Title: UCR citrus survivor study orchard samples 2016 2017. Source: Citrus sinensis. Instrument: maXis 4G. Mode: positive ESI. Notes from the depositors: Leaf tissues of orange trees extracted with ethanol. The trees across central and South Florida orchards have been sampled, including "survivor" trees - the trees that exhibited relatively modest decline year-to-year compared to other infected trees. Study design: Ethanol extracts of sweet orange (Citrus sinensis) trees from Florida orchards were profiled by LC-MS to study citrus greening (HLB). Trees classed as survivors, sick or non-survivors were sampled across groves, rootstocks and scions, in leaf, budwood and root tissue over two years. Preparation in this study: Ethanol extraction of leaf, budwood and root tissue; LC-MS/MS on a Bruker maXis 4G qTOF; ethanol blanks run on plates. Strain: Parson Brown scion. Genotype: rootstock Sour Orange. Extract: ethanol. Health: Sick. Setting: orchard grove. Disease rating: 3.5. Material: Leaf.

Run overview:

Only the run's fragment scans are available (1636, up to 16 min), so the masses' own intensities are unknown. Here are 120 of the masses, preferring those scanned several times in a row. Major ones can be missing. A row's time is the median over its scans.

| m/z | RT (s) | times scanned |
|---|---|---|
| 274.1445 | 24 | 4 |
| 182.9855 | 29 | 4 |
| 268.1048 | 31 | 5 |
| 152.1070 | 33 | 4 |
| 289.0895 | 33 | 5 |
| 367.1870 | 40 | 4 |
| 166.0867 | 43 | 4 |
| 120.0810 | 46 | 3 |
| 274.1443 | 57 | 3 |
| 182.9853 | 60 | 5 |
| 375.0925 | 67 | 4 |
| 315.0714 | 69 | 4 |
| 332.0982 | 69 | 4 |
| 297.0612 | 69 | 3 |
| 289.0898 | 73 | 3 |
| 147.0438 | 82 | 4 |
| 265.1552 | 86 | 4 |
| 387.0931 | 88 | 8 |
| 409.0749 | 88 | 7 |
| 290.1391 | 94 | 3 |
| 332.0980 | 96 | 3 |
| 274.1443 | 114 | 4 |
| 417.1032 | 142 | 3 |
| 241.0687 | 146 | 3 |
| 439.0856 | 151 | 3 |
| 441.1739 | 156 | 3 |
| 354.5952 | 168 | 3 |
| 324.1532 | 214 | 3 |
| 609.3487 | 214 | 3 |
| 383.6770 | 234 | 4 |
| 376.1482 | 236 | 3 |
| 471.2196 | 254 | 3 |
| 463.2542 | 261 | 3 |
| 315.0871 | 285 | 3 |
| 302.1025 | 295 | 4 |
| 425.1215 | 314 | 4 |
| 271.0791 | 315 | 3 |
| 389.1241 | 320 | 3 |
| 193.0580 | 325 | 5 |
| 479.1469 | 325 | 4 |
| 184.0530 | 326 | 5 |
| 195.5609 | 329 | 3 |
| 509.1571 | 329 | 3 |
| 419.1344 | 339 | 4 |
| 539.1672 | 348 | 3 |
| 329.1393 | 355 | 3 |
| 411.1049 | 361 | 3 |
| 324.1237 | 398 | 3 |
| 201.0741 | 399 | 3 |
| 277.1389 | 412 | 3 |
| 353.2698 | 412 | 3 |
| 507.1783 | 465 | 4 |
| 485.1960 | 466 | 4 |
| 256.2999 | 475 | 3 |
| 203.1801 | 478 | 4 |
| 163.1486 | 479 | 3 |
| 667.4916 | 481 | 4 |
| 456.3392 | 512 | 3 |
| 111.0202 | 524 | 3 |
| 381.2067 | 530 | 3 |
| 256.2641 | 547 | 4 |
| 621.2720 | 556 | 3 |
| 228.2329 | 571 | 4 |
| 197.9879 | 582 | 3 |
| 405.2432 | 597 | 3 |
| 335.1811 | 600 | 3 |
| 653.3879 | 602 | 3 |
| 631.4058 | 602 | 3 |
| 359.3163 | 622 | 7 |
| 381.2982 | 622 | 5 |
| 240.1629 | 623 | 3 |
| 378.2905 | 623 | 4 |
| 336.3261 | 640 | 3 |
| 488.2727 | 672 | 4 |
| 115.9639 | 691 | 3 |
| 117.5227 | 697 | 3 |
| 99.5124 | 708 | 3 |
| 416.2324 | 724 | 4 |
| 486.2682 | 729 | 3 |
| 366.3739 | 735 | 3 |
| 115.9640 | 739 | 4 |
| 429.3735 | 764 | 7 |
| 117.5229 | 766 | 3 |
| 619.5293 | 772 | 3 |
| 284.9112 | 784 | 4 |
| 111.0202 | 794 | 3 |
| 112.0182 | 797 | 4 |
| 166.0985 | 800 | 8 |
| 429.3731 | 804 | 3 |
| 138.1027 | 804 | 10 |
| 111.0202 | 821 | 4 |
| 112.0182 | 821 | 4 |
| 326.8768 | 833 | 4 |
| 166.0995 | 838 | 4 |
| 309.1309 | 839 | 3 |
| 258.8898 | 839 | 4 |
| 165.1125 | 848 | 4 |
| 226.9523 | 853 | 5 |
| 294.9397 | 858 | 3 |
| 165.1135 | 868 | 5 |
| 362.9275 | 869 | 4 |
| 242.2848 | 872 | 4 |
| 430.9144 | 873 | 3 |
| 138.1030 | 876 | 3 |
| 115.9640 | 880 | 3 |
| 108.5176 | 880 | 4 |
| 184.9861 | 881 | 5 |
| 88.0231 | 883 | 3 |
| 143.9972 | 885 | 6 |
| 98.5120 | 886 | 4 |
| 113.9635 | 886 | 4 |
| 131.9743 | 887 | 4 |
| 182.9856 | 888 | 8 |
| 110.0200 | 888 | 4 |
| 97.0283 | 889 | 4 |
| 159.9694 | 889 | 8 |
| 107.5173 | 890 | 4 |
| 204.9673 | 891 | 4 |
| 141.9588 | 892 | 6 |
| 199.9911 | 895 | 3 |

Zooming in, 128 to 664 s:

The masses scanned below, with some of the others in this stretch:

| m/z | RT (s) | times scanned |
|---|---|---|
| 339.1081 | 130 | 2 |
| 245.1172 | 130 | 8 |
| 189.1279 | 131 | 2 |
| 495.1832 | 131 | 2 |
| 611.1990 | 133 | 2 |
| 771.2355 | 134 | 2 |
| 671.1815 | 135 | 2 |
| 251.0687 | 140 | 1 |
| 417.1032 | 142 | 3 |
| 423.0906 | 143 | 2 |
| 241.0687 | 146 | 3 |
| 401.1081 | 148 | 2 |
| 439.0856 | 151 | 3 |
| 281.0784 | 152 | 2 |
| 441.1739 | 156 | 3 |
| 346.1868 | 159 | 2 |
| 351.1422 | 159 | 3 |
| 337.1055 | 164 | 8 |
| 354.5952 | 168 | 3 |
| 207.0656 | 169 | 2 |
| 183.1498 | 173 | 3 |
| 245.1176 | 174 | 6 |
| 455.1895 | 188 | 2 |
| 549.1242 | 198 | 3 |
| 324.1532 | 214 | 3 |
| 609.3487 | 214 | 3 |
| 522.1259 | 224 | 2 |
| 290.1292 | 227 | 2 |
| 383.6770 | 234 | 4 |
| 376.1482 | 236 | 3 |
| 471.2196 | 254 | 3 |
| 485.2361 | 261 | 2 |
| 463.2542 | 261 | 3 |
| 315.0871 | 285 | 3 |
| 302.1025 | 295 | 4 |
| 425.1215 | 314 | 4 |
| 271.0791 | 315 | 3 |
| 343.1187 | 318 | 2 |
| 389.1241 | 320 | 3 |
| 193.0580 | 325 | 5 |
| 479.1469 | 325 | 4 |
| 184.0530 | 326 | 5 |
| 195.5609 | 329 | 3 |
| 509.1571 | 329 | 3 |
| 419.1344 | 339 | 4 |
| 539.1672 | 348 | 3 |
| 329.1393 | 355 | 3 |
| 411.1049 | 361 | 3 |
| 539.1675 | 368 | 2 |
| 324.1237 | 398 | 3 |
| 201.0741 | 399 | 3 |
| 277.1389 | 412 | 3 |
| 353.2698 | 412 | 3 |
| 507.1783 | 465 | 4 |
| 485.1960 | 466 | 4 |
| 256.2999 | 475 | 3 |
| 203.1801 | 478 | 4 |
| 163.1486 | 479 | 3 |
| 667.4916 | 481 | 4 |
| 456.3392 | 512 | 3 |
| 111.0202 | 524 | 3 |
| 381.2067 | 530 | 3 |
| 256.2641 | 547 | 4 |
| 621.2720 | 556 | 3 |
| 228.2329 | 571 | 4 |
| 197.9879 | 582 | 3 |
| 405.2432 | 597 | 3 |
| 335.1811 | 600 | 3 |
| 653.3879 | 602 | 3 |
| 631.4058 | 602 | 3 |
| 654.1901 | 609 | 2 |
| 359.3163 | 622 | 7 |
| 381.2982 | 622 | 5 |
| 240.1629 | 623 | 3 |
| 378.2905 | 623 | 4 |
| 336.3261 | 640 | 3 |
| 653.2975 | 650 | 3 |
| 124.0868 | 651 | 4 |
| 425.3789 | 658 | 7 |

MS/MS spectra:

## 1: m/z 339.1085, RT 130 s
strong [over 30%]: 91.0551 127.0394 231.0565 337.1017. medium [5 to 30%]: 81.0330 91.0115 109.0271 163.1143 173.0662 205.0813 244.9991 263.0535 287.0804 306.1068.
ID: Tentative composition C16H19O8+.
Peaks:
  m/z 81.0330 C5H5O+
  m/z 91.0551 C7H7+
  m/z 109.0271 C6H5O2+
  m/z 127.0394 C6H7O3+
  m/z 263.0535 C13H11O6+

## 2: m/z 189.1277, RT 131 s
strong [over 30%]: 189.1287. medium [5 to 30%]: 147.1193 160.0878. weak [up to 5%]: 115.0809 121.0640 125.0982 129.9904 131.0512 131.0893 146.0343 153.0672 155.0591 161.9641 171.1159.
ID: Composition C13H17O+; not identified further. This scan alone may not settle the call.

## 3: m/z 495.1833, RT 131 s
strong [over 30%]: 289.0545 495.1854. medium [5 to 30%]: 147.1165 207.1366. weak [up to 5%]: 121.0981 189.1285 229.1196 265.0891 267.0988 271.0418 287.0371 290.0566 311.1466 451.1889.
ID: Tentative composition C22H32NaO11+.
Peaks:
  m/z 147.1165 C11H15+
  m/z 189.1285 C13H17O+
  m/z 229.1196 C13H18NaO2+
  m/z 271.0418 C9H12NaO8+
  m/z 495.1854 C22H32NaO11+ precursor

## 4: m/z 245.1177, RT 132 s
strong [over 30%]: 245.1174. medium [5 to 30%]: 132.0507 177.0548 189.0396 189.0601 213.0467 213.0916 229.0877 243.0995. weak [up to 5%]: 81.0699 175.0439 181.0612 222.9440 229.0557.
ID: Neutral losses: CH4O to 213.0916, C5H8 to 177.0548. Small ions: 81.0699 C6H9+. No confident formula. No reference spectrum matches.

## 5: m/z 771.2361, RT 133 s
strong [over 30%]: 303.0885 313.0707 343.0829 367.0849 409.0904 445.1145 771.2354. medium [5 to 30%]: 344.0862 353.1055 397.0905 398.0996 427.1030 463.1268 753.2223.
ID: Tentatively 7-O-[alpha-rhamnosyl-(1->2)-glucosyl]isoscoparin, COc1cc(-c2cc(=O)c3c(O)c(C4OC(CO)C(O)C(O)C4O)c(OC4OC(CO)C(O)C(O)C4OC4OC(C)C(O)C(O)C4O)cc3o2)ccc1O or a related isomer (C34H42O20, [M+H]+).
Peaks:
  m/z 303.0885 C16H15O6+
  m/z 313.0707 C17H13O6+
  m/z 343.0829 C18H15O7+
  m/z 353.1055 C13H21O11+
  m/z 367.0849 C13H19O12+
  m/z 397.0905 C21H17O8+
  m/z 409.0904 C22H17O8+
  m/z 427.1030 C22H19O9+
  m/z 753.2223 C34H41O19+
  m/z 771.2354 C34H43O20+ precursor

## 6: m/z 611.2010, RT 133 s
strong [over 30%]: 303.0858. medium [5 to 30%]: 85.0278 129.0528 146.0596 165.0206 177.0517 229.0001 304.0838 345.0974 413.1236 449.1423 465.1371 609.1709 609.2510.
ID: Ion C28H35O15+, likely [M+H]+ of C28H34O15; structure open.
Peaks:
  m/z 85.0278 C4H5O2+
  m/z 303.0858 C16H15O6+
  m/z 345.0974 C18H17O7+
  m/z 413.1236 C22H21O8+
  m/z 449.1423 C22H25O10+
  m/z 465.1371 C22H25O11+
Candidates for C28H34O15 [M+H]+, with the chance of each:
  Hesperidin, COc1ccc(C2CC(=O)c3c(O)cc(OC4OC(COC5OC(C)C(O)C(O)C5O)C(O)C(O)C4O)cc3O2)cc1O, p=0.25
  Neohesperidin, COc1ccc(C2CC(=O)c3c(O)cc(OC4OC(CO)C(O)C(O)C4OC4OC(C)C(O)C(O)C4O)cc3O2)cc1O, p=0.07
  COc1ccc(C2CC(=O)c3c(O)cc(O)cc3O2)cc1OC1OC(COC2OC(C)C(O)C(O)C2O)C(O)C(O)C1O, p=0.03
  other, p=0.65

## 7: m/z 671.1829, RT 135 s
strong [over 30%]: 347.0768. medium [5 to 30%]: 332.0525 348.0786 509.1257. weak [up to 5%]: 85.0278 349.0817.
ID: Ion C29H35O18+, likely [M+H]+ of C29H34O18; structure open.
Peaks:
  m/z 347.0768 C17H15O8+
  m/z 509.1257 C23H25O13+
Candidates for C29H34O18 [M+H]+, with the chance of each:
  COc1cc(-c2oc3cc(O)c(OC)c(O)c3c(=O)c2OC2OC(COC3OC(CO)C(O)C(O)C3O)C(O)C(O)C2O)ccc1O, p=0.08
  Limocitrin 3-O-sophoroside, COc1cc(-c2oc3c(OC)c(O)cc(O)c3c(=O)c2OC2OC(CO)C(O)C(O)C2OC2OC(CO)C(O)C(O)C2O)ccc1O, p=0.03
  COc1cc(-c2oc3c(OC)c(O)cc(O)c3c(=O)c2OC2OC(COC3OC(CO)C(O)C(O)C3O)C(O)C(O)C2O)ccc1O (in silico), p=0.03
  other, p=0.86

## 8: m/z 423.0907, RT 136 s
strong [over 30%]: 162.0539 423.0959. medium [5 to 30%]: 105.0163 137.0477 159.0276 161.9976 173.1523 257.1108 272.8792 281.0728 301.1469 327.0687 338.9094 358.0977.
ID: No confident formula. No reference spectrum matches.

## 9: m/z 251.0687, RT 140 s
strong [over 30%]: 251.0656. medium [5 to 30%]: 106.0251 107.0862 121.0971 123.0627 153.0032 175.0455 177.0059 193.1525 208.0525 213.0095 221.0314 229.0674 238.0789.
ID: Composition C14H12NaO3+; not identified further. Another ion of the same compound would help confirm this.

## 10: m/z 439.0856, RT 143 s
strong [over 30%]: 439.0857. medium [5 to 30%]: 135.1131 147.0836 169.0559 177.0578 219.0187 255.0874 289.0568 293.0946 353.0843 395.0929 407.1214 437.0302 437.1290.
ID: Tentative composition C17H20NaO12+. This scan alone may not settle the call.

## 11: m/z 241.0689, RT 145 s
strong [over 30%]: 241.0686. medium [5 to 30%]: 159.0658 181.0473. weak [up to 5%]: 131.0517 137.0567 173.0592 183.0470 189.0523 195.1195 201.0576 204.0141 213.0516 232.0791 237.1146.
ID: Tentatively triacetin, CC(=O)OCC(COC(C)=O)OC(C)=O (C9H14O6, [M+Na]+).

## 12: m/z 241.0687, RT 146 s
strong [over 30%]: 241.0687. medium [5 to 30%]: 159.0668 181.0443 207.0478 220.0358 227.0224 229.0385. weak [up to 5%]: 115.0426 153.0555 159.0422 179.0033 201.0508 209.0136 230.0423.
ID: Composition C9H14NaO6+; not identified further.

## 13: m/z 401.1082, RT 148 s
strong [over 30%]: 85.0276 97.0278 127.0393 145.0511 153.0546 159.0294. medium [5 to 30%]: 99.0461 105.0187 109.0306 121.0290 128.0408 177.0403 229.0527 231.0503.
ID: Ion C17H21O11+, likely [M+H]+ of C17H20O11; structure open.
Peaks:
  m/z 85.0276 C4H5O2+
  m/z 97.0278 C5H5O2+
  m/z 105.0187 C3H5O4+
  m/z 121.0290 C7H5O2+
  m/z 127.0393 C6H7O3+
  m/z 153.0546 C8H9O3+
  m/z 159.0294 C6H7O5+
  m/z 177.0403 C6H9O6+
  m/z 231.0503 C9H11O7+
Candidates for C17H20O11 [M+H]+, with the chance of each:
  COC(=O)c1ccccc1OC1OC(COC(=O)CC(=O)O)C(O)C(O)C1O (in silico), p=0.18
  other, p=0.82

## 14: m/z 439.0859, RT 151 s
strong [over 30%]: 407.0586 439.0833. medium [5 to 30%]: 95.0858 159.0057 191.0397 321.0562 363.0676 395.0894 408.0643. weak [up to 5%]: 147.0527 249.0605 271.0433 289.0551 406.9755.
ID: Ion C17H20NaO12+, likely [M+Na]+ of C17H20O12; structure open. This scan alone may not settle the call.
Peaks:
  m/z 95.0858 C7H11+
  m/z 159.0057 C7H4NaO3+
  m/z 249.0605 C9H13O8+
  m/z 321.0562 C13H14NaO8+
  m/z 407.0586 C16H16NaO11+
  m/z 439.0833 C17H20NaO12+ precursor

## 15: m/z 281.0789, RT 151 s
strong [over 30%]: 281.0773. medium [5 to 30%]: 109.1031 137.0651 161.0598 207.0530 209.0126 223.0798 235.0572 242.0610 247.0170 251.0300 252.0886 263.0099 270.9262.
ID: Composition C15H14NaO4+; not identified further. Another ion of the same compound would help confirm this. Some main peaks are unassigned, so the spectrum may be mixed.

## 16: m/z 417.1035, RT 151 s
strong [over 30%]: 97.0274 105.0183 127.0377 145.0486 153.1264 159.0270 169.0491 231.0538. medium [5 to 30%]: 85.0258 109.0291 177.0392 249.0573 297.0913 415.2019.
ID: Tentative composition C17H21O12+.
Peaks:
  m/z 97.0274 C5H5O2+
  m/z 105.0183 C3H5O4+
  m/z 109.0291 C6H5O2+
  m/z 127.0377 C6H7O3+
  m/z 145.0486 C6H9O4+
  m/z 153.1264 C10H17O+
  m/z 169.0491 C8H9O4+
  m/z 177.0392 C6H9O6+

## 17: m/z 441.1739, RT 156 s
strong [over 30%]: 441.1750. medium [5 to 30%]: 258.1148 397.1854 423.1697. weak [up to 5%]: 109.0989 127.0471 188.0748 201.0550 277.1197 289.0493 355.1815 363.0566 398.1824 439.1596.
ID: Tentative composition C19H30NaO10+. This scan alone may not settle the call.

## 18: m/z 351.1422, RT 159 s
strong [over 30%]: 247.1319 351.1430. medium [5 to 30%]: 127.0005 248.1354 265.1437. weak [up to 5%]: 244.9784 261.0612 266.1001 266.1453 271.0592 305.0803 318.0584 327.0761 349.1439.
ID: Ion C16H24NaO7+, likely [M+Na]+ of C16H24O7; structure open.
Peaks:
  m/z 127.0005 C3H4NaO4+
  m/z 265.1437 C15H21O4+
  m/z 351.1430 C16H24NaO7+ precursor

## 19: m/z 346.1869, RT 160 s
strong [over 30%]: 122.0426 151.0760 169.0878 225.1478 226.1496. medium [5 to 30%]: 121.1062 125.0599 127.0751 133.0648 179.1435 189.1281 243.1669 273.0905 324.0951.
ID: Elutes with scan 18, and together they fit one molecule, C16H24O7, as [M+Na]+ there and [M+NH4]+ here. The ion is then C16H28NO7+.
Peaks:
  m/z 125.0599 C7H9O2+
  m/z 127.0751 C7H11O2+
  m/z 133.0648 C9H9O+
  m/z 151.0760 C9H11O2+
  m/z 179.1435 C12H19O+
  m/z 189.1281 C13H17O+
  m/z 225.1478 C13H21O3+

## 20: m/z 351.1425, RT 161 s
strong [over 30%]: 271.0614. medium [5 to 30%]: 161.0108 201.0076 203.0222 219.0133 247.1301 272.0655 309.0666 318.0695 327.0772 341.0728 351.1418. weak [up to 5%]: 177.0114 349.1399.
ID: Tentative composition C16H24NaO7+. Some main peaks are unassigned, so the spectrum may be mixed.

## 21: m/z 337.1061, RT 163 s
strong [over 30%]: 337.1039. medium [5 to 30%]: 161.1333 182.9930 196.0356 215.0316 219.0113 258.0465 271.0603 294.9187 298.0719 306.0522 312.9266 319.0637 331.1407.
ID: Tentative composition C20H17O5+.

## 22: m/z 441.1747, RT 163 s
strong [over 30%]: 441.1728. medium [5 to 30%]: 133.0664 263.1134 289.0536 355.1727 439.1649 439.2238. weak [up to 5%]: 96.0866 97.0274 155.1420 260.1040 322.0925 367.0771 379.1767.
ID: Tentative composition C19H30NaO10+. This scan alone may not settle the call.

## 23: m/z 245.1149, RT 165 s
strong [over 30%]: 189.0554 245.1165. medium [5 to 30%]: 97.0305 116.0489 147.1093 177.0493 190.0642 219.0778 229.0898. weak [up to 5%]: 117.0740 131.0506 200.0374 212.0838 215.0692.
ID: Composition C15H17O3+; not identified further. This scan alone may not settle the call.

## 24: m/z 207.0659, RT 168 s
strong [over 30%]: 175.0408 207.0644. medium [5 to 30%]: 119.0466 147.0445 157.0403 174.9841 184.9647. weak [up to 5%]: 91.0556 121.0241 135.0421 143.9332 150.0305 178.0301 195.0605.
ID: Ion C11H11O4+, likely [M+H]+ of C11H10O4; structure open.

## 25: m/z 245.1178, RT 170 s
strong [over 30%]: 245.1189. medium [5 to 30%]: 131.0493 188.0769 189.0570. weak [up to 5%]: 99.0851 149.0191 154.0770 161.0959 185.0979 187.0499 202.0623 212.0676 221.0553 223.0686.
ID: Tentative composition C15H17O3+.

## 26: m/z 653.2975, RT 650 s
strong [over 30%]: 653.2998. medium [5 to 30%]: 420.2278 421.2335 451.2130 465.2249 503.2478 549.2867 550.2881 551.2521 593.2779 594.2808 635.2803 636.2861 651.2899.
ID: Tentative composition C37H41N4O7+.
Peaks:
  m/z 593.2779 C35H37N4O5+
  m/z 635.2803 C37H39N4O6+
  m/z 653.2998 C37H41N4O7+ precursor

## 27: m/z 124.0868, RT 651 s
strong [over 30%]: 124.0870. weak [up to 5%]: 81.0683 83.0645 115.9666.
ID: Ion C6H10N3+, likely [M+H]+ of C6H9N3; structure open.

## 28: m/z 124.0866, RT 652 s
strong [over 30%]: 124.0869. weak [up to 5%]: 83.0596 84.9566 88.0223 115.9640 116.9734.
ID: Composition C6H10N3+; not identified further. This scan alone may not settle the call.

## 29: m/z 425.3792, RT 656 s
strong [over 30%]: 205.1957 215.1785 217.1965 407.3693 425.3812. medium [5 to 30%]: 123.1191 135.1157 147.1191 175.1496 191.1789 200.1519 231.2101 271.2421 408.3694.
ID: Ion C30H49O+, likely [M+H]+ of C30H48O; structure open.
Peaks:
  m/z 135.1157 C10H15+
  m/z 191.1789 C14H23+
  m/z 205.1957 C15H25+
  m/z 215.1785 C16H23+
  m/z 217.1965 C16H25+
  m/z 231.2101 C17H27+
  m/z 271.2421 C20H31+
  m/z 407.3693 C30H47+
  m/z 425.3812 C30H49O+ precursor
Candidates, with the chance of each:
  CC1(C)CCC2(C)CCC3(C)C(=CC=C4C5(C)CCC(O)C(C)(C)C5CCC43C)C2C1 as [M+H]+, p=0.06
  Protopanaxadiol, CC(C)=CCCC(C)(O)C1CCC2(C)C1C(O)CC1C3(C)CCC(O)C(C)(C)C3CCC12C as [M+H-2H2O]+, p=0.04
  other, p=0.90

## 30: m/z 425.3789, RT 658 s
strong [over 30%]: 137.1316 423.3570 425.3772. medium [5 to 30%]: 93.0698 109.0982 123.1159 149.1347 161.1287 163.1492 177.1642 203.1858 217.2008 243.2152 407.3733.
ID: Tentative composition C30H49O+.

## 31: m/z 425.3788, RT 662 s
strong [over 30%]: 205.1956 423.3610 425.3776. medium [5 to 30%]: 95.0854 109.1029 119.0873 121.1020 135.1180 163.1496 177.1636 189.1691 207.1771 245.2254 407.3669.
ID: Composition C30H49O+; not identified further.

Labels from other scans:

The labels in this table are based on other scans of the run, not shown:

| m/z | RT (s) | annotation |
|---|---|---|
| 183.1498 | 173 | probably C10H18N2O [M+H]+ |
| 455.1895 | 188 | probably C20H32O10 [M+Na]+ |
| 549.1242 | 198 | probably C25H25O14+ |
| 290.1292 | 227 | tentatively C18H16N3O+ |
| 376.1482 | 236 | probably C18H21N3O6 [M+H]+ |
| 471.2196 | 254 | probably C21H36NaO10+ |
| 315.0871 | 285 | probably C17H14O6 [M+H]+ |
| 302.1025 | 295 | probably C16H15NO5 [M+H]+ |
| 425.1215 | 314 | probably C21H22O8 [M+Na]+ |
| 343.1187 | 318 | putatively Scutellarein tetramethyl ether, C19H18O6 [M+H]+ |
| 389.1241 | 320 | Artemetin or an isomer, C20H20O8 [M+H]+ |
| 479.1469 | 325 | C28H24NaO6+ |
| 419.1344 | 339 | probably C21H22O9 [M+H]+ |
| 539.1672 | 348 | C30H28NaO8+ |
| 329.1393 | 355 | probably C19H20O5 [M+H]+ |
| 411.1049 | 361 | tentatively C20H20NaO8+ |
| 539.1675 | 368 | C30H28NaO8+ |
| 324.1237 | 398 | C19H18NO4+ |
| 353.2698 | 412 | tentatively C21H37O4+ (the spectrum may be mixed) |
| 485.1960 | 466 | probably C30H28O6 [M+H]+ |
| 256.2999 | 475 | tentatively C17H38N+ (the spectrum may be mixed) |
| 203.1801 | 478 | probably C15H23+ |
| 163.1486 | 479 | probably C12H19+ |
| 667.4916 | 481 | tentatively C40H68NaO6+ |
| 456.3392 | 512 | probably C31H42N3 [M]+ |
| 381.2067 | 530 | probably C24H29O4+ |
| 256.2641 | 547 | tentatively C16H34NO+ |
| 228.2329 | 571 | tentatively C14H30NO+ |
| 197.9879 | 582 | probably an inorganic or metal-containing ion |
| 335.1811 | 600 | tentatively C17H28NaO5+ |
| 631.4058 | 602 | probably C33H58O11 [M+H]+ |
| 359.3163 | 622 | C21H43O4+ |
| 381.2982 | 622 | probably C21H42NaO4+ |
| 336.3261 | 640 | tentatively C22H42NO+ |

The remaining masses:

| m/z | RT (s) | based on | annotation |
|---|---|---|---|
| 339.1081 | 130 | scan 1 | tentatively C16H19O8+ |
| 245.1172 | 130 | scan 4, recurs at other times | unknown (perhaps background, or a peak's tail) |
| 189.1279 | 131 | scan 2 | probably C13H17O+ |
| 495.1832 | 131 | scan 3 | tentatively C22H32NaO11+ |
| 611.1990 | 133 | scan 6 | probably C28H34O15 [M+H]+ |
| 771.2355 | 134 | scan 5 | tentatively 7-O-[alpha-rhamnosyl-(1->2)-glucosyl]isoscoparin or an isomer, C34H42O20 [M+H]+ |
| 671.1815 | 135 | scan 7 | probably C29H34O18 [M+H]+ |
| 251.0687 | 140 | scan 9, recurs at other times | probably C14H12NaO3+ (perhaps background, or a peak's tail) |
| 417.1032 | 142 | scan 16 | tentatively C17H21O12+ |
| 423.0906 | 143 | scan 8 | unknown |
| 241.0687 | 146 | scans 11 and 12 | tentatively triacetin, C9H14O6 [M+Na]+ |
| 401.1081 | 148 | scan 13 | probably C17H20O11 [M+H]+ |
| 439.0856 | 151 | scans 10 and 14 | probably C17H20O12 [M+Na]+ |
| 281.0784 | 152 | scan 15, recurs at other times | probably C15H14NaO4+ (the spectrum may be mixed) (perhaps background, or a peak's tail) |
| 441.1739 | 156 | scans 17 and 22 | tentatively C19H30NaO10+ |
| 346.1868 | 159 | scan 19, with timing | probably [M+NH4]+ of the molecule that gives 351.1422 (C16H24O7) |
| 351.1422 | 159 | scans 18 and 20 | probably C16H24O7 [M+Na]+ |
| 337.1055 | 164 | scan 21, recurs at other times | tentatively C20H17O5+ (perhaps background, or a peak's tail) |
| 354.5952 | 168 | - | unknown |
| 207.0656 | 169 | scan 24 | probably C11H10O4 [M+H]+ |
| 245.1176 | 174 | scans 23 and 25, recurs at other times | probably C15H17O3+ (perhaps background, or a peak's tail) |
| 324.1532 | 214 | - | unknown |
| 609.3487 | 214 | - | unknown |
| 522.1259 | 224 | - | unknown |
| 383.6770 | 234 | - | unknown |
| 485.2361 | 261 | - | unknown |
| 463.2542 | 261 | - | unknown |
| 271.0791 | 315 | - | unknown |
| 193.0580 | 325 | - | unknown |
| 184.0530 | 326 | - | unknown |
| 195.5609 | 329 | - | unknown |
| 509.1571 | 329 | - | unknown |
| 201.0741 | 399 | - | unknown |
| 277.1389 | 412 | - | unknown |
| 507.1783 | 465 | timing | probably [M+Na]+ of the molecule that gives 485.1960 (C30H28O6) |
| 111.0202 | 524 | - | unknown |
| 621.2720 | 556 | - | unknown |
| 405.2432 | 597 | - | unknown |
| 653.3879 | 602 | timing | probably [M+Na]+ of the molecule that gives 631.4058 (C33H58O11) |
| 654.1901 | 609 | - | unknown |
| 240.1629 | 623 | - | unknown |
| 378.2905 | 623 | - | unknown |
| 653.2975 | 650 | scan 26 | tentatively C37H41N4O7+ |
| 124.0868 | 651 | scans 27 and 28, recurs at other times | probably C6H9N3 [M+H]+ (perhaps background, or a peak's tail) |
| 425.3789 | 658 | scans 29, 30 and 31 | probably C30H48O [M+H]+ |

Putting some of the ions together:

- At 159 s, 2 masses probably come from one molecule, C16H24O7: 351.1422 [M+Na]+ and 346.1868 [M+NH4]+.
- At 466 s, 2 masses probably come from one molecule, C30H28O6: 485.1960 [M+H]+ and 507.1783 [M+Na]+.
- At 602 s, 2 masses probably come from one molecule, C33H58O11: 631.4058 [M+H]+ and 653.3879 [M+Na]+.